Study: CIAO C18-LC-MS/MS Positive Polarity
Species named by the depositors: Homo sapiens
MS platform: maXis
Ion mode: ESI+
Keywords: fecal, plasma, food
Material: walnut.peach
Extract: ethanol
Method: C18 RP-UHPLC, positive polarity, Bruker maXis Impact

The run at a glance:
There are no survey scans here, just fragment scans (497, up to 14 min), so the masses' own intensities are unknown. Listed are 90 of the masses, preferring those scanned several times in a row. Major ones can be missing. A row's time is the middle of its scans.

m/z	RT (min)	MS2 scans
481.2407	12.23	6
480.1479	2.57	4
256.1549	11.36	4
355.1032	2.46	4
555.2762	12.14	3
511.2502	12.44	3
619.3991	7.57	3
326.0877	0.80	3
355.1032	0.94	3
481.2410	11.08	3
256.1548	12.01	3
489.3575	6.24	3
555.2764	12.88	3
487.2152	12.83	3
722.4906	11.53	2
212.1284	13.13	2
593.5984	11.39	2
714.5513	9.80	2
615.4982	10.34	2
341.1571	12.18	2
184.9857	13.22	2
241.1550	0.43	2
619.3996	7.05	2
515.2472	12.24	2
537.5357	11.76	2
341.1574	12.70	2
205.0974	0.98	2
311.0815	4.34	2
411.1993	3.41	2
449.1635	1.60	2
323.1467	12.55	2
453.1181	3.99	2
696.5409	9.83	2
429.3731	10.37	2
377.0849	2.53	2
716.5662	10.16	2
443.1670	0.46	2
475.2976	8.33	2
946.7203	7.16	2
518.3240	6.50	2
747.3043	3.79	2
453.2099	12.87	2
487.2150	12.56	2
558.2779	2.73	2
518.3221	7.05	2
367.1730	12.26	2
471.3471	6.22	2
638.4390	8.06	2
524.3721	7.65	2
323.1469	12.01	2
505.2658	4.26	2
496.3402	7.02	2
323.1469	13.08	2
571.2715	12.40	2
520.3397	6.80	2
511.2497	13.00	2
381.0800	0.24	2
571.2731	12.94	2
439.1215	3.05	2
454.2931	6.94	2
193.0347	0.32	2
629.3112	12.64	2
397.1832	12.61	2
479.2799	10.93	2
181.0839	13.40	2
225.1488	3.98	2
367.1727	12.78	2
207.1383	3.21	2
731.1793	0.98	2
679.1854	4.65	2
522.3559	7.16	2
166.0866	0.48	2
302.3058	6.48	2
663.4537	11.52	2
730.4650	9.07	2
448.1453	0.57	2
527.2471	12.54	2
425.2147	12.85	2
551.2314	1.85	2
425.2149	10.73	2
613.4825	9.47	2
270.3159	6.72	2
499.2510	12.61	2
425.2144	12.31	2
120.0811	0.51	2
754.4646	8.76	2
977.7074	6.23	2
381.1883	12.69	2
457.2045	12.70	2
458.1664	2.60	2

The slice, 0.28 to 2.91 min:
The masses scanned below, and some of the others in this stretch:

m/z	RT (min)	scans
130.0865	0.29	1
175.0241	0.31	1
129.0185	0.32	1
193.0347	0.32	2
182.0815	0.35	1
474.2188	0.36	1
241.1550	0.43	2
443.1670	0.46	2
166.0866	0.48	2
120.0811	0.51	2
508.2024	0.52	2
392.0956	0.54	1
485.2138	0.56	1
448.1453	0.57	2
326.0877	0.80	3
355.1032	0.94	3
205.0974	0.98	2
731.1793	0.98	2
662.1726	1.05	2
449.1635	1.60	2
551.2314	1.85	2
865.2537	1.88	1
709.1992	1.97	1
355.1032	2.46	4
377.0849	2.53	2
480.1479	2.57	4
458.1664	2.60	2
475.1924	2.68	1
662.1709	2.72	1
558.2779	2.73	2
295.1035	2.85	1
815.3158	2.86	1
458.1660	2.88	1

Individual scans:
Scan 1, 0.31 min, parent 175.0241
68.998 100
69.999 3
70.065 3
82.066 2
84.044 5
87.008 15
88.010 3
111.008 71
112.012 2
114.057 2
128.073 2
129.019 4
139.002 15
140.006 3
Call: The ion is C6H7O6+.
Fragment ions:
68.998 C3HO2+
87.008 C3H3O3+ (loss of C3H4O3)
111.008 C5H3O3+ (loss of CH2O2 + H2O)
129.019 C5H5O4+ (loss of CH2O2)

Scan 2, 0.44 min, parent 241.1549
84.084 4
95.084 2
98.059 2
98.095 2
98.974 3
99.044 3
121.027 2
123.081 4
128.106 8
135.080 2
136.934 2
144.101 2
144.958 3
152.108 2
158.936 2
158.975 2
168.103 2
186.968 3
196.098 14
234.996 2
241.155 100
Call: Ion formula probably C12H21N2O3+.

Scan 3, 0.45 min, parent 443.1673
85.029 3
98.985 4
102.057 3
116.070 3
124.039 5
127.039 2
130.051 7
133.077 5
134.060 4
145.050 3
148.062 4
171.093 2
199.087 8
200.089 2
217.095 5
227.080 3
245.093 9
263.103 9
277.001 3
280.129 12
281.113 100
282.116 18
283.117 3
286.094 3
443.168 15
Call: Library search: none. Formula: undetermined. Small ions: 130.051 C5H8NO3+, 124.039 C6H6NO2+.

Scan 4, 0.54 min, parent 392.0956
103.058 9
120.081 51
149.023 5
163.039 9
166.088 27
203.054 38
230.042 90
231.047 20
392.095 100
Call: Likely formula C16H19NO9 ([M+Na]+, ion C16H19NNaO9+).
Chance of each structure for C16H19NO9 [M+Na]+:
O=C(O)CC1(OC2OC(CO)C(O)C(O)C2O)C(=O)Nc2ccccc21 (15%)
something else (85%)
Fragment ions:
120.081 C8H10N+
149.023 C8H5O3+
163.039 C9H7O3+
203.054 C6H12NaO6+
230.042 C10H9NNaO4+
392.095 precursor

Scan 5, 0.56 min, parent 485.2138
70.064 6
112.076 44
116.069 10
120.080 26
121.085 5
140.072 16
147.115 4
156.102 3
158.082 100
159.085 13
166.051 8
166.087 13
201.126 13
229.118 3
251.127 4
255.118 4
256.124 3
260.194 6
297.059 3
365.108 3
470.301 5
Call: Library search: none. Formula: undetermined. Small ions: 158.082 C7H12NO3+, 140.072 C7H10NO2+, 112.076 C6H10NO+.

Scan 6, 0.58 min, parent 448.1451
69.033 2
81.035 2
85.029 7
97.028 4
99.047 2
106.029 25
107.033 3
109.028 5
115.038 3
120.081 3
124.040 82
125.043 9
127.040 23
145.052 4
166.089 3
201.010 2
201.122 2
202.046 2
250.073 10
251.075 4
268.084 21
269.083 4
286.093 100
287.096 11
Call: Likely formula C18H25NO12 ([M+H]+, ion C18H26NO12+).
Chance of each structure for C18H25NO12 [M+H]+:
O=C(OCC1OC(OC2(CO)OC(CO)C(O)C2O)C(O)C(O)C1O)c1cccnc1 (in silico) (16%)
O=C(OCC1OC(OC2OC(CO)C(O)C(O)C2O)C(O)C(O)C1O)c1cccnc1 (in silico) (5%)
something else (79%)
Fragment ions:
85.029 C4H5O2+
106.029 C6H4NO+
109.028 C6H5O2+
124.040 C6H6NO2+
127.040 C6H7O3+
250.073 C12H12NO5+
286.093 C12H16NO7+

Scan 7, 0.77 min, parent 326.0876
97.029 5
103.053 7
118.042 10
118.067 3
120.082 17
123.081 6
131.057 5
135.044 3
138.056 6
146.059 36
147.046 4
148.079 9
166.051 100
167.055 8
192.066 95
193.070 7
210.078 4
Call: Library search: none. Formula: undetermined. Small ions: 123.081 C8H11O+, 120.082 C8H10N+, 97.029 C5H5O2+. Often a marker: 120.082 (phenylalanine immonium); isomers are possible.

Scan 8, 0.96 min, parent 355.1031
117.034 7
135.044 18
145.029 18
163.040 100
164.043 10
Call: C16H18O9, seen as [M+H]+. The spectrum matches Chlorogenic Acid, O=C(C=Cc1ccc(O)c(O)c1)OC1CC(O)(C(=O)O)CC(O)C1O (MSI level 2). The spectrum does not separate it from Cryptochlorogenic acid (O=C(C=Cc1ccc(O)c(O)c1)OC1C(O)CC(O)(C(=O)O)CC1O).
Fragment ions:
117.034 C8H5O+
135.044 C8H7O2+
145.029 C9H5O2+
163.040 C9H7O3+

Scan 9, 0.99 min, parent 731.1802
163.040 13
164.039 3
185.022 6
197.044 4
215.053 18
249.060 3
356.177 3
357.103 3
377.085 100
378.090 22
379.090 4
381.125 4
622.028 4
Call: Comes out with scan 8, and together they fit one molecule, C16H18O9, as [M+H]+ there and [2M+Na]+ here. That would make the ion C32H36NaO18+.
Fragment ions:
163.040 C9H7O3+
185.022 C9H6NaO3+
215.053 C7H12NaO6+
377.085 C16H18NaO9+

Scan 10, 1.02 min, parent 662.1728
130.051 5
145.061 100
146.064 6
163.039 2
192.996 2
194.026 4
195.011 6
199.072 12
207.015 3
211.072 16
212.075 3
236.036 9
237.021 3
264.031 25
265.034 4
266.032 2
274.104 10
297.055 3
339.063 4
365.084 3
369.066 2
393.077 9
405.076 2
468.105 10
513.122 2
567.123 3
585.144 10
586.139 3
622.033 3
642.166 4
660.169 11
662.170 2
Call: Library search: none. Formula: undetermined. Small ions: 145.061 C5H9N2O3+, 130.051 C5H8NO3+.

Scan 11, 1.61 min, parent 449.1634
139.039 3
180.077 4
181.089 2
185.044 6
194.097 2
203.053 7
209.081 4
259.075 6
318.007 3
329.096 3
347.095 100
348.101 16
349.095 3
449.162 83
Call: Likely formula C17H30O12 ([M+Na]+, ion C17H30NaO12+).
Chance of each structure for C17H30O12 [M+Na]+:
CC(C)CC(=O)OC1OC(COC2OC(CO)C(O)C(O)C2O)C(O)C(O)C1O (7%)
CCC(C)C(=O)OC1OC(COC2OC(CO)C(O)C(O)C2O)C(O)C(O)C1O (5%)
something else (88%)
Fragment ions:
203.053 C6H12NaO6+
347.095 C12H20NaO10+
449.162 precursor

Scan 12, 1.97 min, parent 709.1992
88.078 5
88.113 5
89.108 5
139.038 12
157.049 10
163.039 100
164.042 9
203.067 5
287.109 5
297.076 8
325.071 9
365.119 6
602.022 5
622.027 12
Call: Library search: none. Formula candidates: C33H33N4O14+ 0.08.

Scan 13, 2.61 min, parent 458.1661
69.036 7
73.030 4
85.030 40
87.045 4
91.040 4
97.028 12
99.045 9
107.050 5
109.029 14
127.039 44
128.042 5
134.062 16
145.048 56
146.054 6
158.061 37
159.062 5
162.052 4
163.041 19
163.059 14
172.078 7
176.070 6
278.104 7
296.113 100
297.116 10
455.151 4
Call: Level 2: amygdalin | C20H27NO11 | [M+H]+ | N#CC(OC1OC(COC2OC(CO)C(O)C(O)C2O)C(O)C(O)C1O)c1ccccc1 No standard was run, so an isomer is possible.
Fragment ions:
85.030 C4H5O2+
91.040 C3H7O3+
97.028 C5H5O2+
99.045 C5H7O2+
107.050 C7H7O+
109.029 C6H5O2+
127.039 C6H7O3+
158.061 C10H8NO+
278.104 C14H16NO5+
296.113 C14H18NO6+

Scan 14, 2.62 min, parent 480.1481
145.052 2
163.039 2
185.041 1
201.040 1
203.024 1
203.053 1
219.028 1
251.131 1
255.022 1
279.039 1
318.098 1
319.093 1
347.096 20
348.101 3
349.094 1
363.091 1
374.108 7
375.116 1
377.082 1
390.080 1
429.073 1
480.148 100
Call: Comes out with scan 13, and the two masses fit one molecule, C20H27NO11, as [M+H]+ there and [M+Na]+ here. [M+Na]+ of C20H27NO11. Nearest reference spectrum amygdalin, N#CC(OC1OC(COC2OC(CO)C(O)C(O)C2O)C(O)C(O)C1O)c1ccccc1; the fit is partial, so an isomer is as likely.
Fragment ions:
201.040 C8H9O6+
203.053 C6H12NaO6+
318.098 C16H16NO6+
347.096 C12H20NaO10+
363.091 C12H20NaO11+
480.148 precursor

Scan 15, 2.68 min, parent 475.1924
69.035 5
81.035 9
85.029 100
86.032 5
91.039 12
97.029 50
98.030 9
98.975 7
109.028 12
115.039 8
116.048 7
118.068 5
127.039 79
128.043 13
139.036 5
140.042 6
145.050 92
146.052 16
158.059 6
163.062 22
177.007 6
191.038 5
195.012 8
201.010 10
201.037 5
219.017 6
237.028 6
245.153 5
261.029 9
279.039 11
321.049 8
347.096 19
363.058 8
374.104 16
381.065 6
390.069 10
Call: Appears at about the same time as scan 13, and the two masses fit one molecule, C20H27NO11, as [M+H]+ there and [M+NH4]+ here. amygdalin, N#CC(OC1OC(COC2OC(CO)C(O)C(O)C2O)C(O)C(O)C1O)c1ccccc1 or a close isomer (C20H27NO11, [M+NH4]+). Class: Organooxygen compounds.
Chance of each structure for C20H27NO11 [M+NH4]+:
amygdalin, N#CC(OC1OC(COC2OC(CO)C(O)C(O)C2O)C(O)C(O)C1O)c1ccccc1 (45%)
Eucalyptosin A, N#CC(OC1OC(CO)C(O)C(O)C1OC1OC(CO)C(O)C(O)C1O)c1ccccc1 (4%)
N#CC(OC1OC(CO)C(OC2OC(CO)C(O)C(O)C2O)C(O)C1O)c1ccccc1 (4%)
something else (47%)
Fragment ions:
69.035 C4H5O+
85.029 C4H5O2+
91.039 C3H7O3+
97.029 C5H5O2+
109.028 C6H5O2+
115.039 C5H7O3+
127.039 C6H7O3+
139.036 C2H7N2O5+
145.050 C6H9O4+
163.062 C9H9NO2+•
201.037 C3H9N2O8+
245.153 C16H21O2+

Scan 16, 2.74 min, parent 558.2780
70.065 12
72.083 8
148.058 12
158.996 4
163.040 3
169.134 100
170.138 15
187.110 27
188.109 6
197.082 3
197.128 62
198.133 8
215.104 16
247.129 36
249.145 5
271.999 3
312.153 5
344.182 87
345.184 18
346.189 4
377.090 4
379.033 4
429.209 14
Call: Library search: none. Formula: undetermined. Small ions: 169.134 C9H17N2O+, 70.065 C4H8N+.

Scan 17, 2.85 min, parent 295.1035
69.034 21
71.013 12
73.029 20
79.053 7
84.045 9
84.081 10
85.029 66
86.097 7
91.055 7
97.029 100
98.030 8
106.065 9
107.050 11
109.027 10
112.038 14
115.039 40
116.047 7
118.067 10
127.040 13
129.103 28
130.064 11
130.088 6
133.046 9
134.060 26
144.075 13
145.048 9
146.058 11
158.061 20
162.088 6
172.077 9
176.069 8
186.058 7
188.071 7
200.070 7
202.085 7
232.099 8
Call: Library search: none. Formula: undetermined. Small ions: 127.040 C6H7O3+, 115.039 C5H7O3+, 106.065 C7H8N+, 86.097 C5H12N+, 85.029 C4H5O2+, 84.081 C5H10N+, 73.029 C3H5O2+, 71.013 C3H3O2+, 69.034 C4H5O+.

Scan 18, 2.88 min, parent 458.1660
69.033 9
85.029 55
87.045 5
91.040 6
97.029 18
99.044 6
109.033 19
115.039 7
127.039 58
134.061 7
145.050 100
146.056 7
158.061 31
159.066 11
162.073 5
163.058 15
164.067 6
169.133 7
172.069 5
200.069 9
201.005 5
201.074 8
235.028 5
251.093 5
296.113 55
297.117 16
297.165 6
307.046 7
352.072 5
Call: Level 3: C20H27NO11 | [M+H]+ | amygdalin or isomer | N#CC(OC1OC(COC2OC(CO)C(O)C(O)C2O)C(O)C(O)C1O)c1ccccc1.
Fragment ions:
69.033 C4H5O+
85.029 C4H5O2+
87.045 C4H7O2+
91.040 C3H7O3+
97.029 C5H5O2+
99.044 C5H7O2+
115.039 C5H7O3+
127.039 C6H7O3+
134.061 C8H8NO+
145.050 C6H9O4+
158.061 C10H8NO+
251.093 C13H15O5+
296.113 C14H18NO6+

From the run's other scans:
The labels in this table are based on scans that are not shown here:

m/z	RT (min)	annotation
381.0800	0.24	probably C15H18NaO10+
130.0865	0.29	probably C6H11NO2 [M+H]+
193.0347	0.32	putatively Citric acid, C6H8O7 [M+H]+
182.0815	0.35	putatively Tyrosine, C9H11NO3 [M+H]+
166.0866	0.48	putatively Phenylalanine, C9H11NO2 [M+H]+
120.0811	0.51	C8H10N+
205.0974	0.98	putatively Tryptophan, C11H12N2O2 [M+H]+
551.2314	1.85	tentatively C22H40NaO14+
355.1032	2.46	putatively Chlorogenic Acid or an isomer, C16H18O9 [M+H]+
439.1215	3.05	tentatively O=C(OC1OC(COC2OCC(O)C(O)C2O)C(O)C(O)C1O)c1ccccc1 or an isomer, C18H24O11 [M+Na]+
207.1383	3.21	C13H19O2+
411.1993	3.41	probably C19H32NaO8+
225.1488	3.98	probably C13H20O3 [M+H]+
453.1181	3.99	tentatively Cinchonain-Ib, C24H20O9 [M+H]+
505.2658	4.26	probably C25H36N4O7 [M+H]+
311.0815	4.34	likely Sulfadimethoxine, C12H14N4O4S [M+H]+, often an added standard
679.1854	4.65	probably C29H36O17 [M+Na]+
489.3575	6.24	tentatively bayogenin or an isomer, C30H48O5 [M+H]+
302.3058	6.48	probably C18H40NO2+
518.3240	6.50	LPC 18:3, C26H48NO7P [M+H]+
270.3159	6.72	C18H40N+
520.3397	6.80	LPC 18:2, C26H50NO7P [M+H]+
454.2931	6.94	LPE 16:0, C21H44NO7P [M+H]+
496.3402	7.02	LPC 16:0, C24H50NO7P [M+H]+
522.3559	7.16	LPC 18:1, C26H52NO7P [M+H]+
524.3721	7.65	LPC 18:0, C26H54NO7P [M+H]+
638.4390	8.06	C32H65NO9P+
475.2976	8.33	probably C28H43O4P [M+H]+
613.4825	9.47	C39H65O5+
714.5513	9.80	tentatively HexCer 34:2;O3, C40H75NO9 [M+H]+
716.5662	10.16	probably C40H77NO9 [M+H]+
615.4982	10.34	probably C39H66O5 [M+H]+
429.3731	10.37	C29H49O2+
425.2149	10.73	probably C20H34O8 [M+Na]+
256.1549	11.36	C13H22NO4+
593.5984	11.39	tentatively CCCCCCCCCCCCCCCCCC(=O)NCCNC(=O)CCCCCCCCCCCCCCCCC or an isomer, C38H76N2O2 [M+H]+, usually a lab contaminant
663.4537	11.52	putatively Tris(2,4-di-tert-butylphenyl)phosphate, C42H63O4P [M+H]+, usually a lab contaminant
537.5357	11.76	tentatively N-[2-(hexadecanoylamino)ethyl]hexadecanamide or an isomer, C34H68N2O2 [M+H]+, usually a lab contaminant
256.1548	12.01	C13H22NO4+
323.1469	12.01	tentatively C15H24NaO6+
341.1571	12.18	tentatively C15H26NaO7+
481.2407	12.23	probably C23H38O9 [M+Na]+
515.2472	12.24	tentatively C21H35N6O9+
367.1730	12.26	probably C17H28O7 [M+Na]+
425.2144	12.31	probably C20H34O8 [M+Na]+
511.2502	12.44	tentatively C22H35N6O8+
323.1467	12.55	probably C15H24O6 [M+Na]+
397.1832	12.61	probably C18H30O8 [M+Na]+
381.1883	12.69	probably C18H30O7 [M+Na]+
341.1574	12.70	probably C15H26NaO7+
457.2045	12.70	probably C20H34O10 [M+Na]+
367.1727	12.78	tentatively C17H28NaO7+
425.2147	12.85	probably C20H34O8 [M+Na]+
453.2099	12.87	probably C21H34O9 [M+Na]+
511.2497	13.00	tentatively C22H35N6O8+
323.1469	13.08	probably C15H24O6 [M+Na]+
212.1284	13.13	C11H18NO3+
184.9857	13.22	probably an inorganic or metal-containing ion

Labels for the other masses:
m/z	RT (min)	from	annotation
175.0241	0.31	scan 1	C6H7O6+
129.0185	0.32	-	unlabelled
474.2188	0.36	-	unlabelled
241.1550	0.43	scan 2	tentatively C12H21N2O3+
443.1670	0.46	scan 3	unlabelled
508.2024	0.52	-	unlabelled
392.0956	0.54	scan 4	probably C16H19NO9 [M+Na]+
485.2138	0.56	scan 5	unlabelled
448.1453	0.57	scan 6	probably C18H25NO12 [M+H]+
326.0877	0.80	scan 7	unlabelled
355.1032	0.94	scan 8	putatively Chlorogenic Acid or an isomer, C16H18O9 [M+H]+
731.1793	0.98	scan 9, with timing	probably [2M+Na]+ of the molecule that gives 355.1032 (putatively Chlorogenic Acid or an isomer)
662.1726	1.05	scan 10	unlabelled
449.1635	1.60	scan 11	probably C17H30O12 [M+Na]+
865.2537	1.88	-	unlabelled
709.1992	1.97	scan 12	unlabelled
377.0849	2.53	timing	probably [M+Na]+ of the molecule that gives 355.1032 (putatively Chlorogenic Acid or an isomer)
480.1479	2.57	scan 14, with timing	probably [M+Na]+ of the molecule that gives 458.1664 (putatively amygdalin or an isomer)
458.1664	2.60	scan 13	putatively amygdalin or an isomer, C20H27NO11 [M+H]+
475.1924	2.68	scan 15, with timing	probably [M+NH4]+ of the molecule that gives 458.1664 (putatively amygdalin or an isomer)
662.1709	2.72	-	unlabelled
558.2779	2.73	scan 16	unlabelled
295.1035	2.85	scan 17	unlabelled
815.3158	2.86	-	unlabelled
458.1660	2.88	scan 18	tentatively amygdalin or an isomer, C20H27NO11 [M+H]+
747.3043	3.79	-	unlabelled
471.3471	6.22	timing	probably [M+H-H2O]+ of the molecule that gives 489.3575 (tentatively bayogenin or an isomer)
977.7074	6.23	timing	probably [2M+H]+ of the molecule that gives 489.3575 (tentatively bayogenin or an isomer)
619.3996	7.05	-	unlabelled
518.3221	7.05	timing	probably [M+Na]+ of the molecule that gives 496.3402 (LPC 16:0)
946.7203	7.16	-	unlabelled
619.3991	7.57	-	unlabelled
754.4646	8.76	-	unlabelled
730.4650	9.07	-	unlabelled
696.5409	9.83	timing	probably [M+H-H2O]+ of the molecule that gives 714.5513 (tentatively HexCer 34:2;O3)
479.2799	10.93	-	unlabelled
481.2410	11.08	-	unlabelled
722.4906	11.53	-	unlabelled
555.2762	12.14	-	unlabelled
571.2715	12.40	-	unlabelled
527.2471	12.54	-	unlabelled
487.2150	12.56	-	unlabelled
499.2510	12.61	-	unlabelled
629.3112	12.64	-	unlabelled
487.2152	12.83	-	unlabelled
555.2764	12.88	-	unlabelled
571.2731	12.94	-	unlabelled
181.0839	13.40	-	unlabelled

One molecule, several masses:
- At 0.94 min, 2 masses probably come from one molecule, putatively Chlorogenic Acid or an isomer (C16H18O9): 355.1032 [M+H]+ and 731.1793 [2M+Na]+.
- At 2.46 min, 2 masses probably come from one molecule, putatively Chlorogenic Acid or an isomer (C16H18O9): 355.1032 [M+H]+ and 377.0849 [M+Na]+.
- At 2.60 min, 3 masses probably come from one molecule, putatively amygdalin or an isomer (C20H27NO11): 458.1664 [M+H]+, 480.1479 [M+Na]+ and 475.1924 [M+NH4]+.
- At 6.24 min, 3 masses probably come from one molecule, tentatively bayogenin or an isomer (C30H48O5): 489.3575 [M+H]+, 471.3471 [M+H-H2O]+ and 977.7074 [2M+H]+.
- At 7.02 min, 2 masses probably come from one molecule, LPC 16:0 (C24H50NO7P): 496.3402 [M+H]+ and 518.3221 [M+Na]+.
- At 9.80 min, 2 masses probably come from one molecule, tentatively HexCer 34:2;O3 (C40H75NO9): 714.5513 [M+H]+ and 696.5409 [M+H-H2O]+.